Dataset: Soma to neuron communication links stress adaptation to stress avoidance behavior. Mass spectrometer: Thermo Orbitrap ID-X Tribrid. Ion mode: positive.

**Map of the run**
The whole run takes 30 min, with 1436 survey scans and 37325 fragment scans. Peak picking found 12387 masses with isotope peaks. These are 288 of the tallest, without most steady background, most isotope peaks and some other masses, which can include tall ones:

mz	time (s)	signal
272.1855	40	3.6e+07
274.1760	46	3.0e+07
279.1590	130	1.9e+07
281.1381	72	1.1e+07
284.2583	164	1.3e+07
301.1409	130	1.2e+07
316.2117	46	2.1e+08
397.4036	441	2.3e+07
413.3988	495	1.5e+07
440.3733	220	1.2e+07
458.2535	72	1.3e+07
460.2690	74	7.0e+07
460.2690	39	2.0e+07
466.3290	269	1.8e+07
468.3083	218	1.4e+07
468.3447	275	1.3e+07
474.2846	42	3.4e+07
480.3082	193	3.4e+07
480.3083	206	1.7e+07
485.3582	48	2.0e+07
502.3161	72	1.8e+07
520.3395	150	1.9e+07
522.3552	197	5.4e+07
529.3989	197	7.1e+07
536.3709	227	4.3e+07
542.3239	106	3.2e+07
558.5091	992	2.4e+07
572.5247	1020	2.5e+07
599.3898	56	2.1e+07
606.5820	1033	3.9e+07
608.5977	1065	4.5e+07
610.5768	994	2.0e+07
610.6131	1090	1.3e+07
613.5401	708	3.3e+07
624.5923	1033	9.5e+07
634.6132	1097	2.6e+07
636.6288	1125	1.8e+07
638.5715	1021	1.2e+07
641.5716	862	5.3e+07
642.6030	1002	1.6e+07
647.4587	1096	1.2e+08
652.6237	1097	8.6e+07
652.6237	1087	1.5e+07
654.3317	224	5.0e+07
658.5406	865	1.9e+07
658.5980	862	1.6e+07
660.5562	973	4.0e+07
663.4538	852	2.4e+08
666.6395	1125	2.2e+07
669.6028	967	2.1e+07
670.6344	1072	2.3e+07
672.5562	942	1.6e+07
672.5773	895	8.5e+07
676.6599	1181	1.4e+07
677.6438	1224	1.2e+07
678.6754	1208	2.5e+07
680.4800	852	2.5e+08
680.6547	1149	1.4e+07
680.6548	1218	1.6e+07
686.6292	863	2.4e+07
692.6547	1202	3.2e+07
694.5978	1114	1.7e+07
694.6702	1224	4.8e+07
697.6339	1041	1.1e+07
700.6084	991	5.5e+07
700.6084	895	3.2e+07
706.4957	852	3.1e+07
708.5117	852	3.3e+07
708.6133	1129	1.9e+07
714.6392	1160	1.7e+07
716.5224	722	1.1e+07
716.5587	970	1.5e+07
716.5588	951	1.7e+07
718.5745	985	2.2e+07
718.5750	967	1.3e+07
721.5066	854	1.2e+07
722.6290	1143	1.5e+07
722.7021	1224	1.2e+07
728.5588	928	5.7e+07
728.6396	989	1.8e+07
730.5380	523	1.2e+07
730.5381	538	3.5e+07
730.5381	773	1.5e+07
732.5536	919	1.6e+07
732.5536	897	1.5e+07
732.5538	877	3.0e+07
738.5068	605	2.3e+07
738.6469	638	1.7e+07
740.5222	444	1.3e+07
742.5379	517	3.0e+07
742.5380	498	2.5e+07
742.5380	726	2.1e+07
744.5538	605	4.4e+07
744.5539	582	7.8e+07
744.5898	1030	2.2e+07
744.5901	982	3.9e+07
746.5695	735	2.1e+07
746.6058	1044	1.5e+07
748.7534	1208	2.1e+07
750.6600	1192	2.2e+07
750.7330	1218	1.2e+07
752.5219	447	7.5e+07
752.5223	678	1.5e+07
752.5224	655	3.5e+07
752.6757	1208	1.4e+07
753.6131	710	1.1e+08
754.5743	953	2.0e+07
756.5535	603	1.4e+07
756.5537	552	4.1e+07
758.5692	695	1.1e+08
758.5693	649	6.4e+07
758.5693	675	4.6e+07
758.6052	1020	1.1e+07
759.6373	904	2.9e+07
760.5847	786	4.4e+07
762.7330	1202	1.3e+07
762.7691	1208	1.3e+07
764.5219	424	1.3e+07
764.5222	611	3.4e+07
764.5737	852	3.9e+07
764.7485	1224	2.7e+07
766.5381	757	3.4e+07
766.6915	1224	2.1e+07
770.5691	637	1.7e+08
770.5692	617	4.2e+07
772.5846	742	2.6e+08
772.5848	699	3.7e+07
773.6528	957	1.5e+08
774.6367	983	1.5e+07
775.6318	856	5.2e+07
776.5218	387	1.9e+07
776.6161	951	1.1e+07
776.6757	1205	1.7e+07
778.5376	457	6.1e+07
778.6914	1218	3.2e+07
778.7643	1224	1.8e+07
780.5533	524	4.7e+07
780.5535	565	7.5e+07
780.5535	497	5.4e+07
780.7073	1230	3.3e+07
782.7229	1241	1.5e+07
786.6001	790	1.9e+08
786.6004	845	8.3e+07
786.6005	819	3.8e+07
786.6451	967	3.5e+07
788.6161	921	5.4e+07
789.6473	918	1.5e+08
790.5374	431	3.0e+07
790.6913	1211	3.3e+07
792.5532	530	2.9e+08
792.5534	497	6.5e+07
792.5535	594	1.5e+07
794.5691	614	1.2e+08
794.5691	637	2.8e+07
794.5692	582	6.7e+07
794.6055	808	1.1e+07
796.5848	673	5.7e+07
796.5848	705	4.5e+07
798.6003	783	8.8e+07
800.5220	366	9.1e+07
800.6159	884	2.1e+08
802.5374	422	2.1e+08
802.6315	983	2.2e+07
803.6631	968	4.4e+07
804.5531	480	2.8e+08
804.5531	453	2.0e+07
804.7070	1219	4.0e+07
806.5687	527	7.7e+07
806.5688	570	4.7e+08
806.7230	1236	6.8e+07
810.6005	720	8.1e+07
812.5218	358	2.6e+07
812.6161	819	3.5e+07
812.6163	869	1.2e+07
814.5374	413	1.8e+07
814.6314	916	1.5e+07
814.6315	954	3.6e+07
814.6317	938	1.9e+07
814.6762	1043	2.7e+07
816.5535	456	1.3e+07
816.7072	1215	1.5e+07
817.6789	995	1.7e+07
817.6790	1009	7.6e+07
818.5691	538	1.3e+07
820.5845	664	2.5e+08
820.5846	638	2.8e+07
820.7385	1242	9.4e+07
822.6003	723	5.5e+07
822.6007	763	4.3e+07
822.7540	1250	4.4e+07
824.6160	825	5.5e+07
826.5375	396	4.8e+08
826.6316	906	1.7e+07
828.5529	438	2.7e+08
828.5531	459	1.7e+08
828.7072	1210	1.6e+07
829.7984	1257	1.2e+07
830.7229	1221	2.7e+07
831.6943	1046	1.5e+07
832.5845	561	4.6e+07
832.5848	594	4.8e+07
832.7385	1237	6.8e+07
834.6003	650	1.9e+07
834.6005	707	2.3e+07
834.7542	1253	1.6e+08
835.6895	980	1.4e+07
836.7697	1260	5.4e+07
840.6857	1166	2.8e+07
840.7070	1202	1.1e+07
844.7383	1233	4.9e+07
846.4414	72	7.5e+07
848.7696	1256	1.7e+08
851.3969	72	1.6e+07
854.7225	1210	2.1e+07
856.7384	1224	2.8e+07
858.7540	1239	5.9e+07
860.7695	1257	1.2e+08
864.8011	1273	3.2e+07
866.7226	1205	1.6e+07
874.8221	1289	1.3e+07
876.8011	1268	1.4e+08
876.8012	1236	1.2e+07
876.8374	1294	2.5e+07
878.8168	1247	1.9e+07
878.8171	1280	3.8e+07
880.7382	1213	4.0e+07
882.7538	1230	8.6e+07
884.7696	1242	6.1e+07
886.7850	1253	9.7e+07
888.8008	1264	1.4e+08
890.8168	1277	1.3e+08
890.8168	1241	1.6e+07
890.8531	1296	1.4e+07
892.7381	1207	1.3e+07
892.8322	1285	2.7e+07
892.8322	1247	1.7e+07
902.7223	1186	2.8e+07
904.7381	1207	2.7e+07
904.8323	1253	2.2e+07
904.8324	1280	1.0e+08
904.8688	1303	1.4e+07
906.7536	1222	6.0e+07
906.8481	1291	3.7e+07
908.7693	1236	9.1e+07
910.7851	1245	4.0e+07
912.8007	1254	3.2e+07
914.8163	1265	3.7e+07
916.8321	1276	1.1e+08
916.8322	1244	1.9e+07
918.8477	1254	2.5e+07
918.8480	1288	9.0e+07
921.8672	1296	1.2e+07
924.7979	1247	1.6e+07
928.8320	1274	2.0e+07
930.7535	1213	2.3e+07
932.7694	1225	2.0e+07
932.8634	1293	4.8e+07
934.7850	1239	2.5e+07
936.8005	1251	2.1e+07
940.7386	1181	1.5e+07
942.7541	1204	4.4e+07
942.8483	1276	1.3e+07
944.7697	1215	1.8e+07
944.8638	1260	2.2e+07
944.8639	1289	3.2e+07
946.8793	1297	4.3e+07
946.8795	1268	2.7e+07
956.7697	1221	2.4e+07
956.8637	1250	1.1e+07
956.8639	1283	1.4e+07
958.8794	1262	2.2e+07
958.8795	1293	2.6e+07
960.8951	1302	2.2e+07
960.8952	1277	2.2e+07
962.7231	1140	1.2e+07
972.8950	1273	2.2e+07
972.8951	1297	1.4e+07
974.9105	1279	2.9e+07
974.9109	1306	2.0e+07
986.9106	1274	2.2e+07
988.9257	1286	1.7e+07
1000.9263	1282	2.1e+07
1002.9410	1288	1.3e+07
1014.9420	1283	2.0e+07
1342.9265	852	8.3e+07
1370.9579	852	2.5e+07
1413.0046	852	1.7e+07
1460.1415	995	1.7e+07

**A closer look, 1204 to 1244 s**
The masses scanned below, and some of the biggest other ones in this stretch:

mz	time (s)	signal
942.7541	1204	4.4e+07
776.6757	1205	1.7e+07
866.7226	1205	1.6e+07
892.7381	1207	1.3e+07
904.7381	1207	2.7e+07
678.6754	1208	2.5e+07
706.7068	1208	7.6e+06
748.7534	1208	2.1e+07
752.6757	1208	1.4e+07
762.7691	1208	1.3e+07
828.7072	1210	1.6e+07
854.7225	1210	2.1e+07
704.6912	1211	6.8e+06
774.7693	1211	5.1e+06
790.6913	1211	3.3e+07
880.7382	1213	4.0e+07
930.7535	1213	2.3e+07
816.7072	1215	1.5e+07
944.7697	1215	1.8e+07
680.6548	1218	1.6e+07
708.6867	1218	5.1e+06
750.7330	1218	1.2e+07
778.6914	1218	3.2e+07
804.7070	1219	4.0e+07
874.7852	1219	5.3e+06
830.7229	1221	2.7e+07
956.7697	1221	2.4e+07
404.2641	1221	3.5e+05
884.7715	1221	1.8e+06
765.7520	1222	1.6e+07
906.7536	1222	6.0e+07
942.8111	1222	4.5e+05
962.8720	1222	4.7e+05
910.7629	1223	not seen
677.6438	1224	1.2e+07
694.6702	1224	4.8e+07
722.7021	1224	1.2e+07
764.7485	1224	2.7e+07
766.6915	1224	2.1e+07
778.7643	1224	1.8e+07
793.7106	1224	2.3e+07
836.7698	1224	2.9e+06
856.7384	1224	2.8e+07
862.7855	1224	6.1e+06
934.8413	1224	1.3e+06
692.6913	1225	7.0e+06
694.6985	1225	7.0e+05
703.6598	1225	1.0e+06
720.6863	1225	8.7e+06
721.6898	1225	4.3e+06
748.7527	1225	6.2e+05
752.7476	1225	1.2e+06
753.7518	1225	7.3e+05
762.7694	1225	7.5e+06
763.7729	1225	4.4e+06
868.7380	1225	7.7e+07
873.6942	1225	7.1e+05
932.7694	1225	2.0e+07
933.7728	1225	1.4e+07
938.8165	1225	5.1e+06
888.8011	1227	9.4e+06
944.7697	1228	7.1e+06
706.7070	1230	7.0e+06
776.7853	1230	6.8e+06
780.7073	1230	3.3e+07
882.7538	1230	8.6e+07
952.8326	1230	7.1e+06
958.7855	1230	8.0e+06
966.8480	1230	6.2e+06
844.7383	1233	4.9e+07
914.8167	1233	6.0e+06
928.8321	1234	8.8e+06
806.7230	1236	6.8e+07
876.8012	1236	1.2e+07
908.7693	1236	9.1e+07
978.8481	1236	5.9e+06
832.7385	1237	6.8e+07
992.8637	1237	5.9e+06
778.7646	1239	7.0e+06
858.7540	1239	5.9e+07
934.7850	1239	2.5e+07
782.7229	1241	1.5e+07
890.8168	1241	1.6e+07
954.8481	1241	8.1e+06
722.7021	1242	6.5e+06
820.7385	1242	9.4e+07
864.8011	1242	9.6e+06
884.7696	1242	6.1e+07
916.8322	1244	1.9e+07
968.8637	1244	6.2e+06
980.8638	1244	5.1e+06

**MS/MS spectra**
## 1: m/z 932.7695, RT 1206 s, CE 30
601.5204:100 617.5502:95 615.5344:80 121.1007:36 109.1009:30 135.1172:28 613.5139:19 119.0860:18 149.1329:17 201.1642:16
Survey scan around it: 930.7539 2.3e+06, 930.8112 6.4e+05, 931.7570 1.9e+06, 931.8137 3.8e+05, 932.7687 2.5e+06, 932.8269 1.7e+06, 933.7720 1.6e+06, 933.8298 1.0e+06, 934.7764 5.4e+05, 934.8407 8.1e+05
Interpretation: Tentative composition C60H102NO6+. Estimated probability 0.79.
Fragment ions:
- 109.1009 C8H13+
- 119.0860 C9H11+
- 121.1007 C9H13+
- 135.1172 C10H15+
- 149.1329 C11H17+
- 201.1642 C15H21+
- 601.5204 C42H67NO+•
- 615.5344 C40H71O4+
- 617.5502 C40H73O4+

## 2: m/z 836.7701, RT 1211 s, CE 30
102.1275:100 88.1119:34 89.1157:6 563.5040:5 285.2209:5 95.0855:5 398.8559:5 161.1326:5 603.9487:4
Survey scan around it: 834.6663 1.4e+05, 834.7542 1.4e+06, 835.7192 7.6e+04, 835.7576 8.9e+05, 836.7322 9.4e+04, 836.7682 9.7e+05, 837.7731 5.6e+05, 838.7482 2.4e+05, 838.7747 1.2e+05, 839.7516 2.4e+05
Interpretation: Tentative composition C52H102NO6+. Estimated probability 0.86.
Fragment ions:
- 95.0855 C7H11+
- 161.1326 C12H17+
- 285.2209 C20H29O+
- 563.5040 C36H67O4+

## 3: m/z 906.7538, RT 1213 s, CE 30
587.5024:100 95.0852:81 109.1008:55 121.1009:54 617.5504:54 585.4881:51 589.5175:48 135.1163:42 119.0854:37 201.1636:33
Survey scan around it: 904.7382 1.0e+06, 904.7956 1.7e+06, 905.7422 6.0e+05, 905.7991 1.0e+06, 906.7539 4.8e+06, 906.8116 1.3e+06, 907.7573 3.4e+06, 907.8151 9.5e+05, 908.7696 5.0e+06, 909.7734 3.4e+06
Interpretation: Lipid: TG 55:8 (C58H96O6, [M+NH4]+).
Fragment ions:
- 95.0852 C7H11+
- 109.1008 C8H13+
- 119.0854 C9H11+
- 121.1009 C9H13+
- 135.1163 C10H15+
- 201.1636 C15H21+
- 585.4881 C38H65O4+
- 587.5024 C38H67O4+
- 589.5175 C38H69O4+
- 617.5504 C40H73O4+

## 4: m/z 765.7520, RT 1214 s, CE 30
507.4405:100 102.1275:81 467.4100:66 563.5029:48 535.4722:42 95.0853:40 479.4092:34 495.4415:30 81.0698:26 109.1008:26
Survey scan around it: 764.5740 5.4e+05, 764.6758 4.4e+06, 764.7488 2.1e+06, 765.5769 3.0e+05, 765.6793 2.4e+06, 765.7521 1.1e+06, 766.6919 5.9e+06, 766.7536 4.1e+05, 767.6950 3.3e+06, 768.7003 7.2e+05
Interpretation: Fragments with one fitting formula: 109.1008 C8H13+, 102.1275 C6H16N+, 95.0853 C7H11+, 81.0698 C6H9+. No formula scored well. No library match. The spectrum may be mixed.

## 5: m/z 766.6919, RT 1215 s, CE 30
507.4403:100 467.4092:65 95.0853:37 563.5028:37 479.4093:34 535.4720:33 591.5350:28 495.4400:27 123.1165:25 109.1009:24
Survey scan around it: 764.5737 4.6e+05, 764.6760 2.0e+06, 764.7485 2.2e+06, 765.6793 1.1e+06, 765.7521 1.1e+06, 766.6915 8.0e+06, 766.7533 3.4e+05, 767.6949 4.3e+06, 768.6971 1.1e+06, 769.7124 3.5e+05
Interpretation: Level 3: TG 44:1 | C47H88O6 | [M+NH4]+.
Fragment ions:
- 95.0853 C7H11+
- 109.1009 C8H13+
- 123.1165 C9H15+
- 467.4092 C29H55O4+
- 479.4093 C30H55O4+
- 495.4400 C31H59O4+
- 507.4403 C32H59O4+
- 535.4720 C34H63O4+
- 563.5028 C36H67O4+
- 591.5350 C38H71O4+ (C9H21NO2 lost)

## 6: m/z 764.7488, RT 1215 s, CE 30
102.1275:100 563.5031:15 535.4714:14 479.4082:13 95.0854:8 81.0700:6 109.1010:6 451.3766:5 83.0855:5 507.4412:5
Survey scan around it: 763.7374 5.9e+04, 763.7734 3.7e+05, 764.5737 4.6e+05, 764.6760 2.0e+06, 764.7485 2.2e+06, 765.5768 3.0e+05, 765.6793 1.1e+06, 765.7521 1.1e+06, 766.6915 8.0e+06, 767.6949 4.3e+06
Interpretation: Tentative composition C49H98NO4+. Estimated probability 0.52. The spectrum may be mixed.
Fragment ions:
- 81.0700 C6H9+
- 83.0855 C6H11+
- 95.0854 C7H11+
- 109.1010 C8H13+

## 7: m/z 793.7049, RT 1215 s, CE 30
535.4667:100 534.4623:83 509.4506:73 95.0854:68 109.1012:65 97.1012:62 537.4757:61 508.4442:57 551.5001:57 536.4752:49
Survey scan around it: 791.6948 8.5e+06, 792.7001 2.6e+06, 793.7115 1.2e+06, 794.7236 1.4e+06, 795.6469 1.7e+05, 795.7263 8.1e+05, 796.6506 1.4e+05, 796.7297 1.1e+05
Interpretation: Fragments with one fitting formula: 109.1012 C8H13+, 97.1012 C7H13+, 95.0854 C7H11+. No formula scored well. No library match.

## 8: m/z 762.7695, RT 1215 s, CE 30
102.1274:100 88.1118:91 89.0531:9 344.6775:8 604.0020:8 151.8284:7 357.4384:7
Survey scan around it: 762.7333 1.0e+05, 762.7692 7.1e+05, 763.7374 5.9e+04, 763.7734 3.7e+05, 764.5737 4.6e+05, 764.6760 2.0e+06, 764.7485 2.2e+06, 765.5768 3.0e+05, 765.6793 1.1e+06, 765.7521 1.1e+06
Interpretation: Tentative composition C50H100NO3+. A better scan would help confirm this. Estimated probability 0.83.
Fragment ions:
- 88.1118 C5H14N+
- 102.1274 C6H16N+

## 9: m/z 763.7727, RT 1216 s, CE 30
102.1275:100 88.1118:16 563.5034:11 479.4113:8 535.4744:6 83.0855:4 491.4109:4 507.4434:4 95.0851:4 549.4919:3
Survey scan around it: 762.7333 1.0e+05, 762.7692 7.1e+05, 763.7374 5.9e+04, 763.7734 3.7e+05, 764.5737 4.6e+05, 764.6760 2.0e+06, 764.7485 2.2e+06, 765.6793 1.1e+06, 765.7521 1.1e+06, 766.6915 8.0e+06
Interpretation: Tentative composition C50H100NO3+. The selected precursor is its M+1 isotope peak. Estimated probability 0.83.

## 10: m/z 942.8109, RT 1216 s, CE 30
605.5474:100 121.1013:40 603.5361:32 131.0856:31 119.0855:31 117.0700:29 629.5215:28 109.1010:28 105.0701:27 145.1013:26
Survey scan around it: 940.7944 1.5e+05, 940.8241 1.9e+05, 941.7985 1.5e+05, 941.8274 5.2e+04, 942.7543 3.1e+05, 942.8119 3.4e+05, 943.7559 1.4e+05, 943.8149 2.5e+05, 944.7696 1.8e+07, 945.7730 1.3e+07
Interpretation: Fragments with one fitting formula: 145.1013 C11H13+, 131.0856 C10H11+, 121.1013 C9H13+, 119.0855 C9H11+, 117.0700 C9H9+, 109.1010 C8H13+, 105.0701 C8H9+. No formula scored well. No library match.

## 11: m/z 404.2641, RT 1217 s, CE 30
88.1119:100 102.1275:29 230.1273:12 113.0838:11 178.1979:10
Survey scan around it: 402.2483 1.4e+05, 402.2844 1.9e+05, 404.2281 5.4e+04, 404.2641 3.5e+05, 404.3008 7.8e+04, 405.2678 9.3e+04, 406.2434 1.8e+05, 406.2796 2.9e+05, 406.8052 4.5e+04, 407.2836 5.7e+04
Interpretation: Tentative composition C20H38NO7+. A better scan would help confirm this. Estimated probability 0.85.
Fragment ions:
- 88.1119 C5H14N+
- 102.1275 C6H16N+

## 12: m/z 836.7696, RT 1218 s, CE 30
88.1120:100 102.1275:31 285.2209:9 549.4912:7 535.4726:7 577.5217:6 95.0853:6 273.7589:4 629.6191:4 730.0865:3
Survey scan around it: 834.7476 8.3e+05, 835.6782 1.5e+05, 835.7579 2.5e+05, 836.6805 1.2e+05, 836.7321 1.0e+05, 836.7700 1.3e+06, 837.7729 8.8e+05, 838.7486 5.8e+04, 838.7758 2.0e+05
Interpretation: Ion formula C52H102NO6+; adduct and structure open. Estimated probability 0.99. Likely class: Glycerolipids.
Fragment ions:
- 95.0853 C7H11+
- 285.2209 C20H29O+
- 535.4726 C34H63O4+

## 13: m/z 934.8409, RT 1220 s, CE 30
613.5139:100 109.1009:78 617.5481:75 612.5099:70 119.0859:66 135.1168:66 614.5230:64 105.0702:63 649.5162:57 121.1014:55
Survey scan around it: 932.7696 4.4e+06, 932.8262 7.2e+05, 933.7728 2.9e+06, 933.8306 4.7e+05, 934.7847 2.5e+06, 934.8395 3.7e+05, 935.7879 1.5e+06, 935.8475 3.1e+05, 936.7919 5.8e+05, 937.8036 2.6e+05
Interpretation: Fragments with one fitting formula: 135.1168 C10H15+, 121.1014 C9H13+, 109.1009 C8H13+. No formula scored well. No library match. The spectrum may be mixed.

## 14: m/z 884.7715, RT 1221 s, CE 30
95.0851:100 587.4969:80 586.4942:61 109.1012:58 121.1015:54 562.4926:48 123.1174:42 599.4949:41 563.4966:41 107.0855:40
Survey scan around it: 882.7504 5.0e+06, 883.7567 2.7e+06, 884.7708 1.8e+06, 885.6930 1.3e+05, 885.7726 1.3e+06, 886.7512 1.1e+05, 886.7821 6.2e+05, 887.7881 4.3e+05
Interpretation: Tentative composition C56H102NO6+.
Fragment ions:
- 95.0851 C7H11+
- 107.0855 C8H11+
- 109.1012 C8H13+
- 121.1015 C9H13+
- 123.1174 C9H15+
- 586.4942 C38H66O4+•

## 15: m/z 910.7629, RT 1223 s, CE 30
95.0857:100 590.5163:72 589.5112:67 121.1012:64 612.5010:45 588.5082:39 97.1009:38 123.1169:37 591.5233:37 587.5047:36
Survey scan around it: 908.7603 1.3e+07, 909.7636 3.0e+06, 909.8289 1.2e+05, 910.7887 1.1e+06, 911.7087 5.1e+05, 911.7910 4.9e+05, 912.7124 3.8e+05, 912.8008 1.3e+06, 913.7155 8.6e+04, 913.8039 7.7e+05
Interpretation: Fragments with one fitting formula: 123.1169 C9H15+, 121.1012 C9H13+, 97.1009 C7H13+, 95.0857 C7H11+. No formula scored well. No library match.

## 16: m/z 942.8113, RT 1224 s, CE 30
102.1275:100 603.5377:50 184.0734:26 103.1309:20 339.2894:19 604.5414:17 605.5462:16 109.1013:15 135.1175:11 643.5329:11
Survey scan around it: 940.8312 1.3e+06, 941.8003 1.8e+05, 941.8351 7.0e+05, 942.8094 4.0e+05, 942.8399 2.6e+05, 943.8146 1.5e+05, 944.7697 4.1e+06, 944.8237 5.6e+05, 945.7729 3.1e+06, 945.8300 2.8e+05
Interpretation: Tentative composition C59H108NO7+. Another ion of the same compound would help confirm this. Estimated probability 0.60.
Fragment ions:
- 102.1275 C6H16N+
- 109.1013 C8H13+
- 135.1175 C10H15+
- 339.2894 C21H39O3+

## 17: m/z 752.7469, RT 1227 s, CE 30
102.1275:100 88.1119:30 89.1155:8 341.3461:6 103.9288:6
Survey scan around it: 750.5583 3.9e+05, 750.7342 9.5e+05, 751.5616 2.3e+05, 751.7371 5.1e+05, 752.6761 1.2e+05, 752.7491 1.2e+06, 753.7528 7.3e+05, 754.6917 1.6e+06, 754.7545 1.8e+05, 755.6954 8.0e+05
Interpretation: Tentative composition C48H98NO4+. A better scan would help confirm this. Estimated probability 0.68.

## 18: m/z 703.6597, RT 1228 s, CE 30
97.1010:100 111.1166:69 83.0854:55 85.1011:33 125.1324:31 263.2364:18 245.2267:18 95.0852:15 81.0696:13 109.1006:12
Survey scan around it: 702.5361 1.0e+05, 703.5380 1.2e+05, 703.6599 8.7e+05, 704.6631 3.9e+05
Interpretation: Tentative composition C46H87O4+.
Fragment ions:
- 81.0696 C6H9+
- 83.0854 C6H11+
- 85.1011 C6H13+
- 95.0852 C7H11+
- 97.1010 C7H13+
- 109.1006 C8H13+
- 111.1166 C8H15+
- 125.1324 C9H17+
- 245.2267 C18H29+
- 263.2364 C18H31O+

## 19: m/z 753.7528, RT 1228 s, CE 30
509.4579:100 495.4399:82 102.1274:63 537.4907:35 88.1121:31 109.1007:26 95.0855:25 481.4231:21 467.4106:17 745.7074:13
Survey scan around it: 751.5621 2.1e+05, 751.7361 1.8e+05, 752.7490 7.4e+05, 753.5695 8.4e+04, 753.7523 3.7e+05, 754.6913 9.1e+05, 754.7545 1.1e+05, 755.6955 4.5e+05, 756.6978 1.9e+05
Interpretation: Tentative composition C48H98NO4+. The selected precursor is its M+1 isotope peak.

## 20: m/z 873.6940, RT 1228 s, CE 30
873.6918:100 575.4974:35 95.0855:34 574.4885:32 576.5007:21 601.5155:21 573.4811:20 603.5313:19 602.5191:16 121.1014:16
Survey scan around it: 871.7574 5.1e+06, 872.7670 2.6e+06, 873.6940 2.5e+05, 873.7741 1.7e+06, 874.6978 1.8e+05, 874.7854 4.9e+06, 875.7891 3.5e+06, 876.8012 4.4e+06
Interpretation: Tentative composition C55H94NaO6+. Another ion of the same compound would help confirm this. The spectrum may be mixed.

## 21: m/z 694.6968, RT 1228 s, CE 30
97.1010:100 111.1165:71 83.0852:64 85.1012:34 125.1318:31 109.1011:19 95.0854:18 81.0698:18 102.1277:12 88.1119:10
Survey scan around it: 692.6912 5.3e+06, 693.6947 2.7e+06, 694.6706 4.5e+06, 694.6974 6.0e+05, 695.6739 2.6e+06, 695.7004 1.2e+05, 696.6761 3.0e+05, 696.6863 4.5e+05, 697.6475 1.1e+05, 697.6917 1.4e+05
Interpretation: Fragments with one fitting formula: 125.1318 C9H17+, 111.1165 C8H15+, 109.1011 C8H13+, 102.1277 C6H16N+, 97.1010 C7H13+, 95.0854 C7H11+, 88.1119 C5H14N+, 85.1012 C6H13+, 83.0852 C6H11+, 81.0698 C6H9+. Candidate ion formulas, none certain: C47H88N3+ 0.40. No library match. The spectrum may be mixed.

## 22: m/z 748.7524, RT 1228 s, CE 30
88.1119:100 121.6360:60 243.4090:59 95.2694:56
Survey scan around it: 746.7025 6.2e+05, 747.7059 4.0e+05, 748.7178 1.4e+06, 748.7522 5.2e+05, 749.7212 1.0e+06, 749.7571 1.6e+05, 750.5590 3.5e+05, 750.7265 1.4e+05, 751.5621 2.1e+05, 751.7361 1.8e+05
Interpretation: Tentative composition C49H98NO3+. A better scan would help confirm this. Some main peaks are unassigned, so the spectrum may be mixed. The spectrum may be mixed.

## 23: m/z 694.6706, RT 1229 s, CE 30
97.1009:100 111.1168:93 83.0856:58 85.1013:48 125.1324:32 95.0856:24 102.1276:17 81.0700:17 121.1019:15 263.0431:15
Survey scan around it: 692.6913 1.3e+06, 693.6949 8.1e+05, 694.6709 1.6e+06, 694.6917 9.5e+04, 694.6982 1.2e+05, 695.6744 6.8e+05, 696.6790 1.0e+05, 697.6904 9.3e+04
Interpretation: Ion formula C44H88NO4+; adduct and structure open. Estimated probability 0.99.
Fragment ions:
- 81.0700 C6H9+
- 83.0856 C6H11+
- 85.1013 C6H13+
- 95.0856 C7H11+
- 97.1009 C7H13+
- 111.1168 C8H15+
- 121.1019 C9H13+
- 125.1324 C9H17+

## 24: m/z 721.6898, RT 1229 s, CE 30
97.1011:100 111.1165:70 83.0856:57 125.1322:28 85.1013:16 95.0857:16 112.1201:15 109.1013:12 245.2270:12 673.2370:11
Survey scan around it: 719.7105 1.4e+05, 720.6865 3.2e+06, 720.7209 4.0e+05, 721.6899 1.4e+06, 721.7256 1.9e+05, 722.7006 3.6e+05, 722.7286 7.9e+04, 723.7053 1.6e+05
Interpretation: Ion formula C46H90NO4+; adduct and structure open. The selected precursor is its M+1 isotope peak. Estimated probability 0.91.

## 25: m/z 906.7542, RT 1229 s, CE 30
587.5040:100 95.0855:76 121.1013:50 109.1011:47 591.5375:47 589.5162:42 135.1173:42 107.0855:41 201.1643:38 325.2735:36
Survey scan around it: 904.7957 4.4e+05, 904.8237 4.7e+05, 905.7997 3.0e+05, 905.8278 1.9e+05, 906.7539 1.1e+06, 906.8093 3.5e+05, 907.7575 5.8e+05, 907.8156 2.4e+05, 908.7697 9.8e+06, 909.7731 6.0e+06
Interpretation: Ion formula C58H100NO6+; adduct and structure open. Estimated probability 0.99. Likely class: Glycerolipids.
Fragment ions:
- 95.0855 C7H11+
- 107.0855 C8H11+
- 109.1011 C8H13+
- 121.1013 C9H13+
- 135.1173 C10H15+
- 201.1643 C15H21+
- 325.2735 C20H37O3+
- 587.5040 C38H67O4+
- 589.5162 C38H69O4+
- 591.5375 C41H69NO+•

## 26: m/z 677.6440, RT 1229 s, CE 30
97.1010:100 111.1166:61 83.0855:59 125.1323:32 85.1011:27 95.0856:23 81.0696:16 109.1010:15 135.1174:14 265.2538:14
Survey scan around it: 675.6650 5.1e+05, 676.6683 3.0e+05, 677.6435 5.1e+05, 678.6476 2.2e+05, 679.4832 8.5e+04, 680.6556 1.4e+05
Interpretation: Tentative composition C44H85O4+. Estimated probability 0.72.
Fragment ions:
- 81.0696 C6H9+
- 83.0855 C6H11+
- 85.1011 C6H13+
- 95.0856 C7H11+
- 97.1010 C7H13+
- 109.1010 C8H13+
- 111.1166 C8H15+
- 125.1323 C9H17+
- 135.1174 C10H15+

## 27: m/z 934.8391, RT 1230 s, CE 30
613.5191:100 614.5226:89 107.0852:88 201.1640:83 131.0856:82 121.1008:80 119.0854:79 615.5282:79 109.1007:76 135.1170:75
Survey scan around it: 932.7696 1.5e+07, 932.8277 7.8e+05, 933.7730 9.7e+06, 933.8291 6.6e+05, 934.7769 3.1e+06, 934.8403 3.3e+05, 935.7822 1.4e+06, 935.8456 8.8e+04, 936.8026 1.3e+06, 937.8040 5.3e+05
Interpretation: Fragments with one fitting formula: 135.1170 C10H15+, 131.0856 C10H11+, 121.1008 C9H13+, 119.0854 C9H11+, 109.1007 C8H13+, 107.0852 C8H11+. No formula scored well. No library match. The spectrum may be mixed.

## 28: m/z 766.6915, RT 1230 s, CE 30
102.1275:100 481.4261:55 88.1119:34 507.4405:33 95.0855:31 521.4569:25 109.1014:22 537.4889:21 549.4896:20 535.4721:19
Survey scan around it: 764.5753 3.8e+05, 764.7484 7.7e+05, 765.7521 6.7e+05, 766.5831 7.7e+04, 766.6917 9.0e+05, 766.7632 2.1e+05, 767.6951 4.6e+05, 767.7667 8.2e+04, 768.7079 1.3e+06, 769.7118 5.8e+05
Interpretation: Ion formula C47H92NO6+; adduct and structure open. Estimated probability 0.99. Likely class: Glycerolipids.
Fragment ions:
- 95.0855 C7H11+
- 109.1014 C8H13+
- 507.4405 C32H59O4+
- 521.4569 C33H61O4+
- 535.4721 C34H63O4+

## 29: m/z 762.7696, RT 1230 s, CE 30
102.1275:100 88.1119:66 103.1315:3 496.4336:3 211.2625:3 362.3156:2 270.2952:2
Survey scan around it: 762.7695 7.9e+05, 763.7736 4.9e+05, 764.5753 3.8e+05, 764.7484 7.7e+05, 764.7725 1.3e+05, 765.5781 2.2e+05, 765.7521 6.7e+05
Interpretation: Tentative composition C50H100NO3+. A better scan would help confirm this. Estimated probability 0.83.
Fragment ions:
- 88.1119 C5H14N+
- 102.1275 C6H16N+

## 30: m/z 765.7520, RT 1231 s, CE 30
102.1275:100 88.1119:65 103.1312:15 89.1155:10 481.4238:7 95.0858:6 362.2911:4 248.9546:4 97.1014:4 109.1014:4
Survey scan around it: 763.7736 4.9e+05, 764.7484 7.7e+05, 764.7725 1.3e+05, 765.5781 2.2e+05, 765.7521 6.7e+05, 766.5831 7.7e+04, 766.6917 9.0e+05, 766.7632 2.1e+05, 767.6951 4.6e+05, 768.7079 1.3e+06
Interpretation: Fragments with one fitting formula: 102.1275 C6H16N+, 95.0858 C7H11+, 88.1119 C5H14N+. No formula scored well. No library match.

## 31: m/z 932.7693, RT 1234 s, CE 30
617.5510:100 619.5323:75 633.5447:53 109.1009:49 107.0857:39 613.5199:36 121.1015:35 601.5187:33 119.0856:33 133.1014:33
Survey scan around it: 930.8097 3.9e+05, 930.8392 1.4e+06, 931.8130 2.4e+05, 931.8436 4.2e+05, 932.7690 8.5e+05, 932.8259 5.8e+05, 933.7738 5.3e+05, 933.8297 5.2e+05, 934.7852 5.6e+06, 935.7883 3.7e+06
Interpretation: Tentative composition C60H102NO6+. Estimated probability 0.76.
Fragment ions:
- 107.0857 C8H11+
- 109.1009 C8H13+
- 119.0856 C9H11+
- 121.1015 C9H13+
- 133.1014 C10H13+
- 601.5187 C39H69O4+
- 613.5199 C43H67NO+•
- 619.5323 C42H69NO2+•
- 633.5447 C40H73O5+

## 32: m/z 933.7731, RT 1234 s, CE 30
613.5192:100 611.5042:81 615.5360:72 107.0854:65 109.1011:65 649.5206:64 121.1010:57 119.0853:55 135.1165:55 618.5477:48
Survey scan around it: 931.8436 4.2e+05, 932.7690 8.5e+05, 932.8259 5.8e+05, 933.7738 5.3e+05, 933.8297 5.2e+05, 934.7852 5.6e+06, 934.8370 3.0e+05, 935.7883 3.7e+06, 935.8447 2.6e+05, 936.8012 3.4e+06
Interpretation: Tentative composition C60H102NO6+. The selected precursor is its M+1 isotope peak. Estimated probability 0.73.

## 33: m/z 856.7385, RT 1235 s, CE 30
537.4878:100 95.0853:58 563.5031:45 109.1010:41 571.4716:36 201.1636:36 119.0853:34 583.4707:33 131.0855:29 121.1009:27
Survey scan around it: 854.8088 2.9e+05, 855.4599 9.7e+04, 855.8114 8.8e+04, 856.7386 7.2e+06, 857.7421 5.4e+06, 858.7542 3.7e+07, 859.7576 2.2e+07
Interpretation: [M+NH4]+ of TG 51:5, C54H94O6 (rule-based lipid annotation).
Fragment ions:
- 95.0853 C7H11+
- 109.1010 C8H13+
- 119.0853 C9H11+
- 121.1009 C9H13+
- 131.0855 C10H11+
- 201.1636 C15H21+
- 537.4878 C34H65O4+
- 563.5031 C36H67O4+
- 571.4716 C37H63O4+
- 583.4707 C38H63O4+

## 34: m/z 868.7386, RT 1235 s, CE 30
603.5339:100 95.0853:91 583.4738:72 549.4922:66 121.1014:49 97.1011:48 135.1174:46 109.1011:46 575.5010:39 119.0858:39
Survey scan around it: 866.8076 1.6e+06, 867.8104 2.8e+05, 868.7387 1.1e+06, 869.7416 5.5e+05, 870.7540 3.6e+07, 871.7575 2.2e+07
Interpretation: Ion formula C55H98NO6+; adduct and structure open. Estimated probability 1.00. Likely class: Glycerolipids.
Fragment ions:
- 95.0853 C7H11+
- 97.1011 C7H13+
- 109.1011 C8H13+
- 119.0858 C9H11+
- 121.1014 C9H13+
- 135.1174 C10H15+
- 575.5010 C37H67O4+
- 603.5339 C39H71O4+

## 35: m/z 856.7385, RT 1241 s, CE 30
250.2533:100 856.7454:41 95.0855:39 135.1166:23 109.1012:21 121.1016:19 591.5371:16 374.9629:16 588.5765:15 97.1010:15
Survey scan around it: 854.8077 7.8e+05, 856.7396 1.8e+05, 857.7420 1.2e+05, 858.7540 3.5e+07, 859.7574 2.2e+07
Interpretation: Tentative composition C54H98NO6+. Estimated probability 0.67.
Fragment ions:
- 95.0855 C7H11+
- 97.1010 C7H13+
- 109.1012 C8H13+
- 121.1016 C9H13+
- 135.1166 C10H15+
- 250.2533 C17H32N+
- 591.5371 C41H69NO+•
- 856.7454 precursor

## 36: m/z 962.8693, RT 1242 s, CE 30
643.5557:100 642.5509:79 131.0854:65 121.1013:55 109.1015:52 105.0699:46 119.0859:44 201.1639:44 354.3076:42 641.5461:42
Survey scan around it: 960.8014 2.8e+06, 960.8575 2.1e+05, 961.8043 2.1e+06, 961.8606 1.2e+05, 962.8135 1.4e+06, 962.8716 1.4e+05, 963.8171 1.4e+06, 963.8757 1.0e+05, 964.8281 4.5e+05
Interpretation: Fragments with one fitting formula: 131.0854 C10H11+, 121.1013 C9H13+, 105.0699 C8H9+. No formula scored well. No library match. The spectrum may be mixed.

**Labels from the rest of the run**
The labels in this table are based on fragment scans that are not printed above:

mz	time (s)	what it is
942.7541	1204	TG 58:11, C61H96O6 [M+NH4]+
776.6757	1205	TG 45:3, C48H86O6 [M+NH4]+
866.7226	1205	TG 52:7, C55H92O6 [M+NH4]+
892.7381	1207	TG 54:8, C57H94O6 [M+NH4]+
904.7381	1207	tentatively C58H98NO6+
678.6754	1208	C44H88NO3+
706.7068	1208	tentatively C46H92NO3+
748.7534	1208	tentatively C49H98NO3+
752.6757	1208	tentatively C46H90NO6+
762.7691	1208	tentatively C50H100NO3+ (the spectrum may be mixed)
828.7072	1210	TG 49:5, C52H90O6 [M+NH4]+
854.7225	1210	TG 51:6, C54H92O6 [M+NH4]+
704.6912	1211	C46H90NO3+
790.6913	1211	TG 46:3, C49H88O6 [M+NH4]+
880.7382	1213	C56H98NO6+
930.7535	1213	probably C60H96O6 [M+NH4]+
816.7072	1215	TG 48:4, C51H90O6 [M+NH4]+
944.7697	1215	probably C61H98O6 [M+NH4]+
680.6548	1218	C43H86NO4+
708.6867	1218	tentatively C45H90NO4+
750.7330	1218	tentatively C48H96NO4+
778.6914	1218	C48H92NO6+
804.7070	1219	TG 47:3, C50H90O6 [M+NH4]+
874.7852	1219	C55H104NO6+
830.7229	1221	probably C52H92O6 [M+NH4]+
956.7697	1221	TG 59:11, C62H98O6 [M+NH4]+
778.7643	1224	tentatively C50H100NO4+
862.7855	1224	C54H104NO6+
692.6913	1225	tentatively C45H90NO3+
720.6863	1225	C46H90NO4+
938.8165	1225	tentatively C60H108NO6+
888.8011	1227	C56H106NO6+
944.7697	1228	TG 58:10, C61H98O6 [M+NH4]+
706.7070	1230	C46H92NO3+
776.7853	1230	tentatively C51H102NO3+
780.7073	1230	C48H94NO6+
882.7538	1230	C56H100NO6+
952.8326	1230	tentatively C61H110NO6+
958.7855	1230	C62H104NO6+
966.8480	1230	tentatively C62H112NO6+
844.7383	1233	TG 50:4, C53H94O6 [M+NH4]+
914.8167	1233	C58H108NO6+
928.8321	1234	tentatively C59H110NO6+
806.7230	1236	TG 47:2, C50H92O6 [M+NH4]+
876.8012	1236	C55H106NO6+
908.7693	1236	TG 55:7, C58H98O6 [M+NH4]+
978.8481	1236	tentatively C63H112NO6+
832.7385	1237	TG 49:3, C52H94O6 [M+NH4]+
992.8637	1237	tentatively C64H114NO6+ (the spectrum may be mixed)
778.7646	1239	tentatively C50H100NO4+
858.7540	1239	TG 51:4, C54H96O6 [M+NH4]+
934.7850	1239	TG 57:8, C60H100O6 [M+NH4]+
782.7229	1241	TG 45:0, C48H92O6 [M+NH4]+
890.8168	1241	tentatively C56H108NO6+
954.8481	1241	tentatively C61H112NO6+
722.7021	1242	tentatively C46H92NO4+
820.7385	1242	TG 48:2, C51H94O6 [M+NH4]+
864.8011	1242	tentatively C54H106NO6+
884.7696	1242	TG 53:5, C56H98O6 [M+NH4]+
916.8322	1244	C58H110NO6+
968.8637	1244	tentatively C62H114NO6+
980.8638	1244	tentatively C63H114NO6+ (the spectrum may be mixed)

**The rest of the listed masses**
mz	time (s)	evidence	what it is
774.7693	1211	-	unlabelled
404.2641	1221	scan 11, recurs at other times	tentatively C20H38NO7+ (perhaps background, or a peak's tail)
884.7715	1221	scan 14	tentatively C56H102NO6+
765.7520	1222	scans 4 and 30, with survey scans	probably an isotope peak of 764.7485
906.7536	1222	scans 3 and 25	TG 55:8, C58H96O6 [M+NH4]+
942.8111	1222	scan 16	tentatively C59H108NO7+
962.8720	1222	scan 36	unlabelled
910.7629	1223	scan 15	unlabelled
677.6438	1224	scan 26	tentatively C44H85O4+
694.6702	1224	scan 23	C44H88NO4+
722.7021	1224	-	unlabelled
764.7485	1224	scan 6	tentatively C49H98NO4+ (the spectrum may be mixed)
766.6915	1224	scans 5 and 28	TG 44:1, C47H88O6 [M+NH4]+
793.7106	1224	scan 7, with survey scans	probably an isotope peak of 792.7071
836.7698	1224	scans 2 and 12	tentatively C52H102NO6+
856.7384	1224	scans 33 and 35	TG 51:5, C54H94O6 [M+NH4]+
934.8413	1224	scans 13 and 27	unlabelled
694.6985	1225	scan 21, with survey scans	probably an isotope peak of 692.6913
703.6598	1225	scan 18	tentatively C46H87O4+
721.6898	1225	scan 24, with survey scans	probably an isotope peak of 720.6863
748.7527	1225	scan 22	tentatively C49H98NO3+ (the spectrum may be mixed)
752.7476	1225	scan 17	tentatively C48H98NO4+
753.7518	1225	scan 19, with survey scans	probably an isotope peak of 752.7476
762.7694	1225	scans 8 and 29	tentatively C50H100NO3+
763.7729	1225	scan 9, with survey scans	probably an isotope peak of 762.7694
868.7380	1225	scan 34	C55H98NO6+
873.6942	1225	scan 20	tentatively C55H94NaO6+ (the spectrum may be mixed)
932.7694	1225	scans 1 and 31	tentatively C60H102NO6+
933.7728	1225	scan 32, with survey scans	probably an isotope peak of 932.7694